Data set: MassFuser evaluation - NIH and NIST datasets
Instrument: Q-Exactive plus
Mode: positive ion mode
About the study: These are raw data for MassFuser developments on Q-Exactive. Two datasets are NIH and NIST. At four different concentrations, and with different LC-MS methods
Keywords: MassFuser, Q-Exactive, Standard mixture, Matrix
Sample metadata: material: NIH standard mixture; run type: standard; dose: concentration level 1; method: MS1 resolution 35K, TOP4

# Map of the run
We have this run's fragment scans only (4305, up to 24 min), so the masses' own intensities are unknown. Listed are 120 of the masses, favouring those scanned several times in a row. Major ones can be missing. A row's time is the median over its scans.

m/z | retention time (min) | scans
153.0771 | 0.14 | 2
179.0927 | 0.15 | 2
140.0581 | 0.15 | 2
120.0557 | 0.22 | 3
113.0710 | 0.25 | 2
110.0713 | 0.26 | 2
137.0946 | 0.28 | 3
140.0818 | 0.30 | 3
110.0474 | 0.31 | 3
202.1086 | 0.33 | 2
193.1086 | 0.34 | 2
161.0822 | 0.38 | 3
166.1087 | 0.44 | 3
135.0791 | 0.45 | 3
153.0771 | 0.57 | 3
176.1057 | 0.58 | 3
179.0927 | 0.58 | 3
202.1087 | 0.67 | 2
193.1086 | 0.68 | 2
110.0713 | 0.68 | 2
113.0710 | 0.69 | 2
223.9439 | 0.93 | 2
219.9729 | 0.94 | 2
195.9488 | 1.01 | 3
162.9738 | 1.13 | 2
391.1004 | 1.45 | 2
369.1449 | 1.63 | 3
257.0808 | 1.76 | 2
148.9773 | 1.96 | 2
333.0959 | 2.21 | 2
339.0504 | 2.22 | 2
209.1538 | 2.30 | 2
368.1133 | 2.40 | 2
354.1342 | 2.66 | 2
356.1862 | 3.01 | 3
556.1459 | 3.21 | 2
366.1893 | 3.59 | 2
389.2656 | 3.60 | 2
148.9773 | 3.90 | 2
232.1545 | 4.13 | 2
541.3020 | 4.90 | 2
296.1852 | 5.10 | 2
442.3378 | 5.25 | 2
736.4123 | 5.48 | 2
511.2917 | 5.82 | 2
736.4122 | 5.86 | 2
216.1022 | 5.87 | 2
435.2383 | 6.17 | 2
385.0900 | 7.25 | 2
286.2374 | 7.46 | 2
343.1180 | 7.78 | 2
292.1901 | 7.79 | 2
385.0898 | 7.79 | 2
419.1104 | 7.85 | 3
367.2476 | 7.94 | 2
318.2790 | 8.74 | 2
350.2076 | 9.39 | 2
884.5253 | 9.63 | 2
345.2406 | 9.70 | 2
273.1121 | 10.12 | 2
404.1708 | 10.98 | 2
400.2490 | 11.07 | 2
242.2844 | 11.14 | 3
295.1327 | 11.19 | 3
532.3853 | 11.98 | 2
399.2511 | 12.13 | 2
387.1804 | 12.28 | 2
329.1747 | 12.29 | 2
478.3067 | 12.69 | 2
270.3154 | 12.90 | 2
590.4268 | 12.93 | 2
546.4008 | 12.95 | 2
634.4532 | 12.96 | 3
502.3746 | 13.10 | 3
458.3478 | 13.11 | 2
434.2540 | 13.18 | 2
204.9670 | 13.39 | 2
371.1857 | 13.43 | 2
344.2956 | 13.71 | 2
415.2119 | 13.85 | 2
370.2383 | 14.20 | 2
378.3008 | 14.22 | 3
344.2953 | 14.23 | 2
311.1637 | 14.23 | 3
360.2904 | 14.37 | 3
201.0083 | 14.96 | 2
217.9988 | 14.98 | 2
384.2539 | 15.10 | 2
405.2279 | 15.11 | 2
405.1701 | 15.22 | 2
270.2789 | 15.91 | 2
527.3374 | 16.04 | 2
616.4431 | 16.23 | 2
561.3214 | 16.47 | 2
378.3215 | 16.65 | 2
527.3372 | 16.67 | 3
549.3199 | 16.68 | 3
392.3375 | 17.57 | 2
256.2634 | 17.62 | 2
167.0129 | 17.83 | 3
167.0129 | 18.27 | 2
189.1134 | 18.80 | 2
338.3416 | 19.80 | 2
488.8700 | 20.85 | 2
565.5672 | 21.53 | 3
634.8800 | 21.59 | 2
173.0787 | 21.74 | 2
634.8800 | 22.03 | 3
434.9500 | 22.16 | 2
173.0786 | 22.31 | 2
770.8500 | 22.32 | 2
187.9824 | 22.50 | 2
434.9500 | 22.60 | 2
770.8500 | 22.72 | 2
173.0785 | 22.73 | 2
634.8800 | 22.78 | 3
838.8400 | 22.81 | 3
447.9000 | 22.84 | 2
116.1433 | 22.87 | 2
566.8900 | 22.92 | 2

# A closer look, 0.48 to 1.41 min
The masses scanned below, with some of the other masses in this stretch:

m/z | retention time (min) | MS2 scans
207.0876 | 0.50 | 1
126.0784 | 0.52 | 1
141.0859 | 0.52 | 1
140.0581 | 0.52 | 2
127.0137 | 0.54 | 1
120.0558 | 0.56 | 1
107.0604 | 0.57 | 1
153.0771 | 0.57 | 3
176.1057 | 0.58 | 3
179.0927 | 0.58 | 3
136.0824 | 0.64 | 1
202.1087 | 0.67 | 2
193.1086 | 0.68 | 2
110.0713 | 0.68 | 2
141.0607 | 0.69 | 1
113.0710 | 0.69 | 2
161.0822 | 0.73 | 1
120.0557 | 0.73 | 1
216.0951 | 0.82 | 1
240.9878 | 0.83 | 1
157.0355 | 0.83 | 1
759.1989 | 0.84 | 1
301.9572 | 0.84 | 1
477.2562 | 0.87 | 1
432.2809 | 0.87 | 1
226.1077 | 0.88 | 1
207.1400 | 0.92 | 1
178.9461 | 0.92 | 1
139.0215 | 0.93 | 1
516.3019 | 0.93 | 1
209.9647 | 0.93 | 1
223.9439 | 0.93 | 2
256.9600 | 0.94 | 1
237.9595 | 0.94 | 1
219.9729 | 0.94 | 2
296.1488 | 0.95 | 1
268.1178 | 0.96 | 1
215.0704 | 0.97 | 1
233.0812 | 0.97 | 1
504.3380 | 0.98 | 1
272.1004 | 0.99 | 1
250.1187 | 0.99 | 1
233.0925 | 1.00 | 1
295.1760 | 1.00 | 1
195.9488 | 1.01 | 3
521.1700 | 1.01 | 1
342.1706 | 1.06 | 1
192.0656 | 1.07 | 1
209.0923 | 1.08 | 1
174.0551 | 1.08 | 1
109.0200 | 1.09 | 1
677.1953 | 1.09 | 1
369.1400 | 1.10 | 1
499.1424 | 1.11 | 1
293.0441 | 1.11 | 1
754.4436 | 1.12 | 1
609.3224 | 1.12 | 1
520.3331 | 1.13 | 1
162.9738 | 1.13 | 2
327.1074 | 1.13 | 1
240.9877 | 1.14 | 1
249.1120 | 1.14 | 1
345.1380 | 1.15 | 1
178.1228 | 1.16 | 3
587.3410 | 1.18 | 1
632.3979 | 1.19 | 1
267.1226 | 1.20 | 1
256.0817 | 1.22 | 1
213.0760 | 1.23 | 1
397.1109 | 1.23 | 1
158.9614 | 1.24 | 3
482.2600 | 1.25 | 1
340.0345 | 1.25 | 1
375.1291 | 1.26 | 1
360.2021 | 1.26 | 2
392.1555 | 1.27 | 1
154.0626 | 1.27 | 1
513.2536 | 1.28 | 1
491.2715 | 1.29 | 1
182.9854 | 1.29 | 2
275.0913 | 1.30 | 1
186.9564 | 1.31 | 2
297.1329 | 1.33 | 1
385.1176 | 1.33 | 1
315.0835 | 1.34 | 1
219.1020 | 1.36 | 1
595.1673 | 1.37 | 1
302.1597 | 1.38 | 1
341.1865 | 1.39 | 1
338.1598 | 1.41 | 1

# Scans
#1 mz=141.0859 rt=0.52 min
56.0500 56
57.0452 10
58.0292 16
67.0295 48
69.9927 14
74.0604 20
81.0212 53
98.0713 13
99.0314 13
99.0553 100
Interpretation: Fragments with one fitting formula: 74.0604 C3H8NO+. Formula: undetermined. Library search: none.

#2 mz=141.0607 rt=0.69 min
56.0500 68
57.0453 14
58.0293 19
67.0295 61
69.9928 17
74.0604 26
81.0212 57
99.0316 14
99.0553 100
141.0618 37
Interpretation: Formula: undetermined. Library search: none.

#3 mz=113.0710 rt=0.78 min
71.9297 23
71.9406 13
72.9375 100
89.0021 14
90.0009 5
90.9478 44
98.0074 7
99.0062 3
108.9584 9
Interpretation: Composition C5H9N2O+; not identified further. A better scan would help confirm this. Much of the strong signal is not assigned to this ion.

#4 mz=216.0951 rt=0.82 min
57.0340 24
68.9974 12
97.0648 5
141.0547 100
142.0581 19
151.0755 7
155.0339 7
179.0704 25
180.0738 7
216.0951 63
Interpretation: Likely formula C10H14O5 ([M+H]+, ion C10H15O5+). The selected precursor is its M+1 isotope peak. Estimated probability 0.84.

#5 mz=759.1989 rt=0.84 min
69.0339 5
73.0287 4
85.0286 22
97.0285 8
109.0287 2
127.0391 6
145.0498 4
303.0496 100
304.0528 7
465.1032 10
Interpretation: Likely formula C32H38O21 ([M+H]+, ion C32H39O21+). Estimated probability 0.98. Class: Flavonoids.
Possible structures for C32H38O21 [M+H]+ (probability): O=c1c(OC2OC(CO)C(O)C(O)C2OC2OCC(O)C(OC3OC(CO)C(O)C(O)C3O)C2O)c(-c2ccc(O)c(O)c2)oc2cc(O)cc(O)c12 7%; O=c1c(OC2OC(CO)C(O)C(O)C2OC2OCC(O)C(O)C2O)c(-c2ccc(O)c(O)c2)oc2cc(OC3OC(CO)C(O)C(O)C3O)cc(O)c12 4%; none of these 89%
Annotated peaks: m/z 69.0339 C4H5O+; m/z 85.0286 C4H5O2+; m/z 97.0285 C5H5O2+; m/z 127.0391 C6H7O3+; m/z 303.0496 C15H11O7+; m/z 465.1032 C21H21O12+

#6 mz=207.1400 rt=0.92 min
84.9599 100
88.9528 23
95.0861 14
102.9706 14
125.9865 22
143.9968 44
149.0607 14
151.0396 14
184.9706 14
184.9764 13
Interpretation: Fragments with one fitting formula: 95.0861 C7H11+. Formula: undetermined. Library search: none.

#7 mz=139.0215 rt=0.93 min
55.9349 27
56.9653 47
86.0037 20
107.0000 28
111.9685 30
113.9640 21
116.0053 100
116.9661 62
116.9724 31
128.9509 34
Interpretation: Formula: undetermined. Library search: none.

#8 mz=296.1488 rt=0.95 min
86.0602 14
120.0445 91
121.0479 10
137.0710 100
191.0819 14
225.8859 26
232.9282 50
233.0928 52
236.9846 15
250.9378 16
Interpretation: Fragments with one fitting formula: 137.0710 C7H9N2O+, 86.0602 C4H8NO+. Formula: undetermined. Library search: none.

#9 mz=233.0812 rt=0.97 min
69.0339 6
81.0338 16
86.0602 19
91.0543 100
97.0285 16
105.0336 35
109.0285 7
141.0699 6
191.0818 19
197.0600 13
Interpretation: Tentatively Goniothalenol, O=C1C=CC2OC(c3ccccc3)C(O)C2O1 or a related isomer (C13H12O4, [M+H]+). Estimated probability 0.65.
Possible structures (probability): Goniothalenol, O=C1C=CC2OC(c3ccccc3)C(O)C2O1 as [M+H]+ 39%; Goniobutenolide A, O=C1C=CC(=CC(O)C(O)c2ccccc2)O1 as [M+H]+ 7%; crassalactone D, O=C1C=CC2(CC(O)C(c3ccccc3)O2)O1 as [M+H]+ 6%; Goniotriol, O=C1C=CC(O)C(C(O)C(O)c2ccccc2)O1 as [M+H-H2O]+ 4%; none of these 44%
Annotated peaks: m/z 69.0339 C4H5O+; m/z 81.0338 C5H5O+; m/z 91.0543 C7H7+; m/z 97.0285 C5H5O2+; m/z 105.0336 C7H5O+; m/z 109.0285 C6H5O2+; m/z 141.0699 C11H9+; m/z 197.0600 C13H9O2+

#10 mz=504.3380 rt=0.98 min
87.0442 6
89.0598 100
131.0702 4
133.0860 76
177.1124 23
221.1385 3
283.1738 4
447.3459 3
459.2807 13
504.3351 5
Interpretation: [M+NH4]+ of C22H46O11; best candidate, uncertain: CCOCCOCCOCCOCCOCCOCCOCCOCCOCCOCCO. Estimated probability 0.64. Class: Organooxygen compounds.
Possible structures for C22H46O11 [M+NH4]+ (probability): CCOCCOCCOCCOCCOCCOCCOCCOCCOCCOCCO 64%; OCCOCCOCCOCCOCCCCOCCOCCOCCOCCOCCO 3%; none of these 33%
Annotated peaks: m/z 87.0442 C4H7O2+; m/z 89.0598 C4H9O2+; m/z 133.0860 C6H13O3+; m/z 177.1124 C8H17O4+; m/z 459.2807 C20H43O11+; m/z 504.3351 precursor

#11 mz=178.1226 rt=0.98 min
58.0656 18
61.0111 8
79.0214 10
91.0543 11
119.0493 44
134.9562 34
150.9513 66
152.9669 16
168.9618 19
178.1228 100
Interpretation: Best ion formula, uncertain: C11H16NO+.

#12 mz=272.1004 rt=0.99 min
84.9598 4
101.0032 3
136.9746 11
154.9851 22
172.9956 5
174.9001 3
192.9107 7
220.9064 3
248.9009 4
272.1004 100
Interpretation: Composition C12H15N3NaO3+; not identified further. Another ion of the same compound would help confirm this.

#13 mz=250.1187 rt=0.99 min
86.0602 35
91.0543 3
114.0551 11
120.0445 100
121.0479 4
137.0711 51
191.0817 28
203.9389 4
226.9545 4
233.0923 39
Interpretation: Likely 2-[[(2S)-2-acetamidopropanoyl]amino]benzamide, CC(=O)NC(C)C(=O)Nc1ccccc1C(N)=O (C12H15N3O3, [M+H]+). Estimated probability 0.71. Class: Benzene and substituted derivatives.
Possible structures for C12H15N3O3 [M+H]+ (probability): 2-[[(2S)-2-acetamidopropanoyl]amino]benzamide, CC(=O)NC(C)C(=O)Nc1ccccc1C(N)=O 71%; none of these 29%
Annotated peaks: m/z 86.0602 C4H8NO+ from *C(C)NC(C)=O; m/z 114.0551 C5H8NO2+ from *C(=O)C(C)NC(C)=O; m/z 120.0445 C7H6NO+ from *c1ccccc1C(N)=O; m/z 137.0711 C7H9N2O+ from *Nc1ccccc1C(N)=O; m/z 191.0817 C10H11N2O2+ from *C(C)C(=O)Nc1ccccc1C(N)=O; m/z 233.0923 C12H13N2O3+

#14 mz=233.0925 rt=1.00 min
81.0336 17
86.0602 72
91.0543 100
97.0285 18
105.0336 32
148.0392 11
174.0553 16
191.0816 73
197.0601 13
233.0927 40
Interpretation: Likely formula C12H12N2O3 ([M+H]+, ion C12H13N2O3+). Estimated probability 0.79.
Annotated peaks: m/z 81.0336 C5H5O+; m/z 86.0602 C4H8NO+; m/z 91.0543 C7H7+; m/z 97.0285 C5H5O2+; m/z 105.0336 C7H5O+; m/z 148.0392 C8H6NO2+; m/z 174.0553 C10H8NO2+; m/z 191.0816 C10H11N2O2+; m/z 233.0927 precursor

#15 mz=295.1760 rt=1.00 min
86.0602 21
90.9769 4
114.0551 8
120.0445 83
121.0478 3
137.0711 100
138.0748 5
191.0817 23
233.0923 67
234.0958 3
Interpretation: Fragments with one fitting formula: 137.0711 C7H9N2O+, 114.0551 C5H8NO2+, 86.0602 C4H8NO+. Formula candidates: C14H23N4O3+, score 0.13. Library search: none.

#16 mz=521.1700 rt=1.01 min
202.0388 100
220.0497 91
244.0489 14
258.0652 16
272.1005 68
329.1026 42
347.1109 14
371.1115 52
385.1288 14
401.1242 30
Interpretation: Formula: undetermined. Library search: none.

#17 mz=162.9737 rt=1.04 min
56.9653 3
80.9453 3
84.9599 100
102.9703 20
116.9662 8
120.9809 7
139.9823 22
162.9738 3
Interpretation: Probably not a sample metabolite as such: calcium adduct ion, CaC3H7O3S+. Estimated probability 0.65.

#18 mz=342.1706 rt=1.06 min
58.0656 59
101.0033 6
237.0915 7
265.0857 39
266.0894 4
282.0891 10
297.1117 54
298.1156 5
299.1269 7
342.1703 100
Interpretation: Composition C20H24NO4+; not identified further. Estimated probability 1.00. Class: Aporphines.
Annotated peaks: m/z 58.0656 C3H8N+; m/z 237.0915 C16H13O2+; m/z 265.0857 C17H13O3+; m/z 282.0891 C17H14O4+•; m/z 297.1117 C18H17O4+; m/z 342.1703 precursor

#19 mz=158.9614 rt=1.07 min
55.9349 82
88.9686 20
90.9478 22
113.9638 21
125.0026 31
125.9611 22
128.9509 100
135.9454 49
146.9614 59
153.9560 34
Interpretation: Reads as salt cluster ion. Estimated probability 0.80.

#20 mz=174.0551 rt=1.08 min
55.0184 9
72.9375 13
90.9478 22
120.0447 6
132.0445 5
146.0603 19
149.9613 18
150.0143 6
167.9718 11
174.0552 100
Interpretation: Best ion formula, uncertain: C10H8NO2+.

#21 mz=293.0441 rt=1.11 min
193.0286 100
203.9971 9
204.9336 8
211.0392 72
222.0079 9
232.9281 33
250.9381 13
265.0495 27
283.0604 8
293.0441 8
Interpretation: Reads as metal adduct ion. Estimated probability 0.54.

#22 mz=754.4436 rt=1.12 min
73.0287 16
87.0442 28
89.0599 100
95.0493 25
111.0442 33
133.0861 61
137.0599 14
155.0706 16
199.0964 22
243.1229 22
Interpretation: Fragments with one fitting formula: 155.0706 C8H11O3+, 133.0861 C6H13O3+, 111.0442 C6H7O2+, 95.0493 C6H7O+, 89.0599 C4H9O2+, 87.0442 C4H7O2+, 73.0287 C3H5O2+. Formula candidates: C32H68NO18+, score 0.26. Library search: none.

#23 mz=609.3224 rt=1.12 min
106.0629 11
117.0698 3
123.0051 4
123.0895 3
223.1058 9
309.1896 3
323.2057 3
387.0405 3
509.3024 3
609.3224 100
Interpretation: Likely desmethylenylnocardamine, O=C1CCC(=O)N(O)CCCCCNC(=O)CCC(=O)N(O)CCCCNC(=O)CCC(=O)N(O)CCCCCN1 (C26H46N6O9, [M+Na]+). Estimated probability 0.81. Class: Macrolactams.
Possible structures for C26H46N6O9 [M+Na]+ (probability): desmethylenylnocardamine, O=C1CCC(=O)N(O)CCCCCNC(=O)CCC(=O)N(O)CCCCNC(=O)CCC(=O)N(O)CCCCCN1 81%; none of these 19%
Annotated peaks: m/z 106.0629 C5H9NNa+; m/z 117.0698 C9H9+; m/z 123.0051 C4H4NaO3+; m/z 123.0895 C5H12N2Na+; m/z 223.1058 C9H16N2NaO3+; m/z 609.3224 precursor

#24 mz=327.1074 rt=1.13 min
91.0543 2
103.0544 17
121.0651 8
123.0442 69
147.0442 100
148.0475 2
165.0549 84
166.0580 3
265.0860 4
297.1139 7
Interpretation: Tentatively O=C(O)C=Cc1ccccc1OC1OC(CO)C(O)C(O)C1O or a related isomer (C15H18O8, [M+H]+). Estimated probability 0.68. Class: Organooxygen compounds.
Annotated peaks: m/z 103.0544 C8H7+; m/z 121.0651 C8H9O+; m/z 123.0442 C7H7O2+; m/z 147.0442 C9H7O2+; m/z 165.0549 C9H9O3+

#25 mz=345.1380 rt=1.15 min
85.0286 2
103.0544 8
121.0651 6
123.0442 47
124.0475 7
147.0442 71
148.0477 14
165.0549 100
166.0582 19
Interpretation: Fragments with one fitting formula: 123.0442 C7H7O2+, 121.0651 C8H9O+, 103.0544 C8H7+. Formula: undetermined. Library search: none.

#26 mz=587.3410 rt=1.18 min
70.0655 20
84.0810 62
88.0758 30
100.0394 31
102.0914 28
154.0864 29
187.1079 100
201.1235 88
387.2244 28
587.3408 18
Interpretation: Comes out with scan 23, and together they fit one molecule, C26H46N6O9, as [M+Na]+ there and [M+H]+ here. C26H46N6O9, seen as [M+H]+. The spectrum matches desmethylenylnocardamine, O=C1CCC(=O)N(O)CCCCCNC(=O)CCC(=O)N(O)CCCCNC(=O)CCC(=O)N(O)CCCCCN1 (MSI level 2). Stereochemistry is not determined. Class: Phenylpropanoids and polyketides / Macrolactams.
Annotated peaks: m/z 70.0655 C4H8N+; m/z 84.0810 C5H10N+; m/z 88.0758 C4H10NO+; m/z 100.0394 C4H6NO2+; m/z 102.0914 C5H12NO+; m/z 154.0864 C8H12NO2+; m/z 187.1079 C8H15N2O3+; m/z 201.1235 C9H17N2O3+; m/z 387.2244 C17H31N4O6+; m/z 587.3408 precursor

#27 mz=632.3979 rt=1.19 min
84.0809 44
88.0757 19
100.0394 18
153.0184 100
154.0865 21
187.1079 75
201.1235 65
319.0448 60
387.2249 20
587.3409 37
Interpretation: Likely formula C28H53N7O9 ([M+H]+, ion C28H54N7O9+). Estimated probability 0.72.
Annotated peaks: m/z 84.0809 C5H10N+; m/z 88.0757 C4H10NO+; m/z 100.0394 C4H6NO2+; m/z 153.0184 C7H5O4+; m/z 154.0865 C8H12NO2+; m/z 187.1079 C8H15N2O3+; m/z 201.1235 C9H17N2O3+; m/z 319.0448 C15H11O8+; m/z 387.2249 C17H31N4O6+; m/z 587.3409 C26H47N6O9+

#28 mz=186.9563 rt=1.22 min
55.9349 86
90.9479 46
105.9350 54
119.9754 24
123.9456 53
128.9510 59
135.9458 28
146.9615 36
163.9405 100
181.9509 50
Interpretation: Reads as inorganic or metal-containing ion. Estimated probability 0.80.

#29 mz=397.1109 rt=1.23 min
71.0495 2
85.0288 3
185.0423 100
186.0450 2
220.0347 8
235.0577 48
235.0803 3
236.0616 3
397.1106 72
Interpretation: [M+Na]+ of C16H22O10; probably 1-O-(3,4,5-Trimethoxybenzoyl)-b-D-glucopyranoside, COc1cc(C(=O)OC2OC(CO)C(O)C(O)C2O)cc(OC)c1OC or a near isomer. Estimated probability 0.81.
Possible structures for C16H22O10 [M+Na]+ (probability): 1-O-(3,4,5-Trimethoxybenzoyl)-b-D-glucopyranoside, COc1cc(C(=O)OC2OC(CO)C(O)C(O)C2O)cc(OC)c1OC 13%; none of these 87%
Annotated peaks: m/z 185.0423 C6H10NaO5+; m/z 235.0577 C10H12NaO5+; m/z 397.1106 precursor

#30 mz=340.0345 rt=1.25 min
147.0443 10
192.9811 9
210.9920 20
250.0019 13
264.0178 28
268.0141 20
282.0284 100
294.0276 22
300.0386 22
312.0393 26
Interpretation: Neutral losses: CO to 312.0393, C5H7NO3 to 210.9920. Formula: undetermined. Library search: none.

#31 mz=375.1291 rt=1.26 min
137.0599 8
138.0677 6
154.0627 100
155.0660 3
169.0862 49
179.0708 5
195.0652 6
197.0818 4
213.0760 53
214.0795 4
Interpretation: Elutes with scan 29, and together they fit one molecule, C16H22O10, as [M+Na]+ there and [M+H]+ here. 1-O-(3,4,5-Trimethoxybenzoyl)-b-D-glucopyranoside, C16H22O10, [M+H]+, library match (level 2). SMILES COc1cc(C(=O)OC2OC(CO)C(O)C(O)C2O)cc(OC)c1OC Stereochemistry is not determined. Belongs to Tannins.
Annotated peaks: m/z 137.0599 C8H9O2+; m/z 154.0627 C8H10O3+•; m/z 169.0862 C9H13O3+; m/z 195.0652 C10H11O4+; m/z 213.0760 C10H13O5+

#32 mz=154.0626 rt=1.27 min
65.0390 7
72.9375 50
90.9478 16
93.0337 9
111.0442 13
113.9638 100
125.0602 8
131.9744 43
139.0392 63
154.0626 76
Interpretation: Fragments with one fitting formula: 139.0392 C7H7O3+, 125.0602 C7H9O2+, 111.0442 C6H7O2+, 93.0337 C6H5O+, 65.0390 C5H5+. Formula: undetermined. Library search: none.

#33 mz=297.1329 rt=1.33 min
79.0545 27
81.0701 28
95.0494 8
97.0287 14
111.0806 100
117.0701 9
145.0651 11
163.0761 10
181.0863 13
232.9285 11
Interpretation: Best ion formula, uncertain: C15H21O6+. Estimated probability 0.69.
Annotated peaks: m/z 79.0545 C6H7+; m/z 81.0701 C6H9+; m/z 95.0494 C6H7O+; m/z 97.0287 C5H5O2+; m/z 111.0806 C7H11O+; m/z 117.0701 C9H9+; m/z 145.0651 C10H9O+; m/z 163.0761 C10H11O2+; m/z 181.0863 C10H13O3+

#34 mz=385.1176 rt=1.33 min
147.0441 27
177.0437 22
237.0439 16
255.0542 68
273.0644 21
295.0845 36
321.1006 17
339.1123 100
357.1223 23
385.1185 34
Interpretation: Probably not a sample metabolite as such: calcium adduct ion, CaC16H25O8+. Estimated probability 0.69.

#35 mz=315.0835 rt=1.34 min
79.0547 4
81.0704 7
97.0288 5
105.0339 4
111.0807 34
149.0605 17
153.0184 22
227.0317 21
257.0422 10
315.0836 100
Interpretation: Likely formula C15H16O6 ([M+Na]+, ion C15H16NaO6+). Estimated probability 0.77.
Annotated peaks: m/z 79.0547 C6H7+; m/z 81.0704 C6H9+; m/z 97.0288 C5H5O2+; m/z 105.0339 C7H5O+; m/z 111.0807 C7H11O+; m/z 149.0605 C9H9O2+; m/z 153.0184 C7H5O4+; m/z 227.0317 C11H8NaO4+; m/z 257.0422 C12H10NaO5+; m/z 315.0836 precursor

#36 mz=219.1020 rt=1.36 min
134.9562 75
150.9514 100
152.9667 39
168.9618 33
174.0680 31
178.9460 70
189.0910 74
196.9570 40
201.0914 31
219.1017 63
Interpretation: Best ion formula, uncertain: C13H15O3+. Much of the strong signal is not assigned to this ion.

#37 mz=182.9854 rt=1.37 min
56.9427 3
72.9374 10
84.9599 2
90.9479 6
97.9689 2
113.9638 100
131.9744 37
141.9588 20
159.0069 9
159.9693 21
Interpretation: Reads as inorganic or metal-containing ion. Estimated probability 0.80.

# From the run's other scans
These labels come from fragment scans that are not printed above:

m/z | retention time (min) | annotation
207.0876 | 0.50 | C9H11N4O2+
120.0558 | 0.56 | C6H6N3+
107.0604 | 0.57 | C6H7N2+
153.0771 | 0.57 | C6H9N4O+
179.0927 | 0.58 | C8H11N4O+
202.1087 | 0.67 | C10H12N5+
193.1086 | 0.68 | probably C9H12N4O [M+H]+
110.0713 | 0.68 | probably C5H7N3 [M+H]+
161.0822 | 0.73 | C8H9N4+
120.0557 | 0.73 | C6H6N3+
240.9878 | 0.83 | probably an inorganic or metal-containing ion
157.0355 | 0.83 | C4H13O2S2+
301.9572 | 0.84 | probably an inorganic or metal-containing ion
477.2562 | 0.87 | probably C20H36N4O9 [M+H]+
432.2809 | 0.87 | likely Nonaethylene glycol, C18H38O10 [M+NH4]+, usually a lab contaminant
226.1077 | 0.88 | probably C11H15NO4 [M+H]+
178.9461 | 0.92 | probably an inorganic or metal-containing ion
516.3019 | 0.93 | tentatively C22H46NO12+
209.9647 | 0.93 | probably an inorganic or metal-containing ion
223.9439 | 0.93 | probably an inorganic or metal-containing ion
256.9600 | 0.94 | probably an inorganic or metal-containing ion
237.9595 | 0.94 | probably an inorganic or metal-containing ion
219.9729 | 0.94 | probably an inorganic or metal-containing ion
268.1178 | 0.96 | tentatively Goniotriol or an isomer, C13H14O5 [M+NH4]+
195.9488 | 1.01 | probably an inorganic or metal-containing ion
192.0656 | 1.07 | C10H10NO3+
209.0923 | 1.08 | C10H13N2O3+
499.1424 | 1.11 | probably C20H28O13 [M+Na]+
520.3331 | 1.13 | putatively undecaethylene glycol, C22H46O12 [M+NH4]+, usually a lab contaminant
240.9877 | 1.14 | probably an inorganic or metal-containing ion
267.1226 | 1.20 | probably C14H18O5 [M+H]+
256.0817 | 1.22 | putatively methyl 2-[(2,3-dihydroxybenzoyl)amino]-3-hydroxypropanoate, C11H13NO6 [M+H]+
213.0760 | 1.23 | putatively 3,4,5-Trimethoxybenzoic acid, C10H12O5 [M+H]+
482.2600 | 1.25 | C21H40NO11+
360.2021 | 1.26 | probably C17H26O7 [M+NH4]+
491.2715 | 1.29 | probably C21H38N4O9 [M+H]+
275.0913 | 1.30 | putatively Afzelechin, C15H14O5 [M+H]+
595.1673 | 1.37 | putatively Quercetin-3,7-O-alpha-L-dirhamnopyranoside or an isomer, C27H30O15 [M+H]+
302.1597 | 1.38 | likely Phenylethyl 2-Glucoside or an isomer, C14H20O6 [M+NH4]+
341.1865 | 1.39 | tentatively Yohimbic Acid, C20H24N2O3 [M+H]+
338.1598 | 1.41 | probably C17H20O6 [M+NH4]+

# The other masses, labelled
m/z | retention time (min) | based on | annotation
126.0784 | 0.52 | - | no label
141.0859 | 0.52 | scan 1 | no label
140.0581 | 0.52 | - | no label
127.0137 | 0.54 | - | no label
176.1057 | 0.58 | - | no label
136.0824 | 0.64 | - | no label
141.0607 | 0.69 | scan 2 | no label
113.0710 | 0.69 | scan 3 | probably C5H9N2O+ (the spectrum may be mixed)
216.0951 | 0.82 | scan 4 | perhaps an isotope peak of C10H15O5+
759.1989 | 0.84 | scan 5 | probably C32H38O21 [M+H]+
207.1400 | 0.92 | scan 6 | no label
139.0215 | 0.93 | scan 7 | no label
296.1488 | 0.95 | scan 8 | no label
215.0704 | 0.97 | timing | probably [M+H-H2O]+ of the molecule that gives 233.0812 (tentatively Goniothalenol or an isomer)
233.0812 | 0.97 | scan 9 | tentatively Goniothalenol or an isomer, C13H12O4 [M+H]+
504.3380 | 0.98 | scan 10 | tentatively CCOCCOCCOCCOCCOCCOCCOCCOCCOCCOCCO, C22H46O11 [M+NH4]+, usually a lab contaminant
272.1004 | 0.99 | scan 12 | probably C12H15N3NaO3+
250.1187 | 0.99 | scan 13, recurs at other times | likely 2-[[(2S)-2-acetamidopropanoyl]amino]benzamide, C12H15N3O3 [M+H]+ (perhaps background, or a peak's tail)
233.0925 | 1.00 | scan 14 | probably C12H12N2O3 [M+H]+
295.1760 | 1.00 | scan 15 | no label
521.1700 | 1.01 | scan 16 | no label
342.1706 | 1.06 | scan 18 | C20H24NO4+
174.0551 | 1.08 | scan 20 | tentatively C10H8NO2+
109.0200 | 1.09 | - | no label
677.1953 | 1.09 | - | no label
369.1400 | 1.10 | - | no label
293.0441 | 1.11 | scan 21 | probably a metal adduct ion
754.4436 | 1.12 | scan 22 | no label
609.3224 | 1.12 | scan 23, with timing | probably [M+Na]+ of the molecule that gives 587.3410 (putatively desmethylenylnocardamine)
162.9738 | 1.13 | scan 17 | probably a calcium adduct ion
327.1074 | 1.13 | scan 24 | tentatively O=C(O)C=Cc1ccccc1OC1OC(CO)C(O)C(O)C1O or an isomer, C15H18O8 [M+H]+
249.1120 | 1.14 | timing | probably [M+H-H2O]+ of the molecule that gives 267.1226 (C14H18O5)
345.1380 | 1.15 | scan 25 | no label
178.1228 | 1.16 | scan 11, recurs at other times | tentatively C11H16NO+ (perhaps background, or a peak's tail)
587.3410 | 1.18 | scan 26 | putatively desmethylenylnocardamine, C26H46N6O9 [M+H]+
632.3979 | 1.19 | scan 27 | probably C28H53N7O9 [M+H]+
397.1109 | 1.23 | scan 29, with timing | probably [M+Na]+ of the molecule that gives 375.1291 (C16H22O10)
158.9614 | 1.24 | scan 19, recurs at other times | probably a salt cluster ion (perhaps background, or a peak's tail)
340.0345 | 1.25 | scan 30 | no label
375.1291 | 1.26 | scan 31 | putatively 1-O-(3,4,5-Trimethoxybenzoyl)-b-D-glucopyranoside or an isomer, C16H22O10 [M+H]+
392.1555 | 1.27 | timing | probably [M+NH4]+ of the molecule that gives 375.1291 (C16H22O10)
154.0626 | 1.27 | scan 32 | no label
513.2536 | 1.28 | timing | probably [M+Na]+ of the molecule that gives 491.2715 (C21H38N4O9)
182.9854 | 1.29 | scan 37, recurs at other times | probably an inorganic or metal-containing ion (perhaps background, or a peak's tail)
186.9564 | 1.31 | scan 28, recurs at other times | probably an inorganic or metal-containing ion (perhaps background, or a peak's tail)
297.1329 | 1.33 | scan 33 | tentatively C15H21O6+
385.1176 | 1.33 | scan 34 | probably a calcium adduct ion
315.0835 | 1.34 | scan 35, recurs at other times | probably C15H16O6 [M+Na]+ (perhaps background, or a peak's tail)
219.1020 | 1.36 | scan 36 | tentatively C13H15O3+ (the spectrum may be mixed)

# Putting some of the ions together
- At 0.97 min, 2 masses probably come from one molecule, tentatively Goniothalenol or an isomer (C13H12O4): 233.0812 [M+H]+ and 215.0704 [M+H-H2O]+.
- At 1.18 min, 2 masses probably come from one molecule, putatively desmethylenylnocardamine (C26H46N6O9): 587.3410 [M+H]+ and 609.3224 [M+Na]+.
- At 1.20 min, 2 masses probably come from one molecule, C14H18O5: 267.1226 [M+H]+ and 249.1120 [M+H-H2O]+.
- At 1.26 min, 3 masses probably come from one molecule, putatively 1-O-(3,4,5-Trimethoxybenzoyl)-b-D-glucopyranoside or an isomer (C16H22O10): 375.1291 [M+H]+, 397.1109 [M+Na]+ and 392.1555 [M+NH4]+.
- At 1.29 min, 2 masses probably come from one molecule, C21H38N4O9: 491.2715 [M+H]+ and 513.2536 [M+Na]+.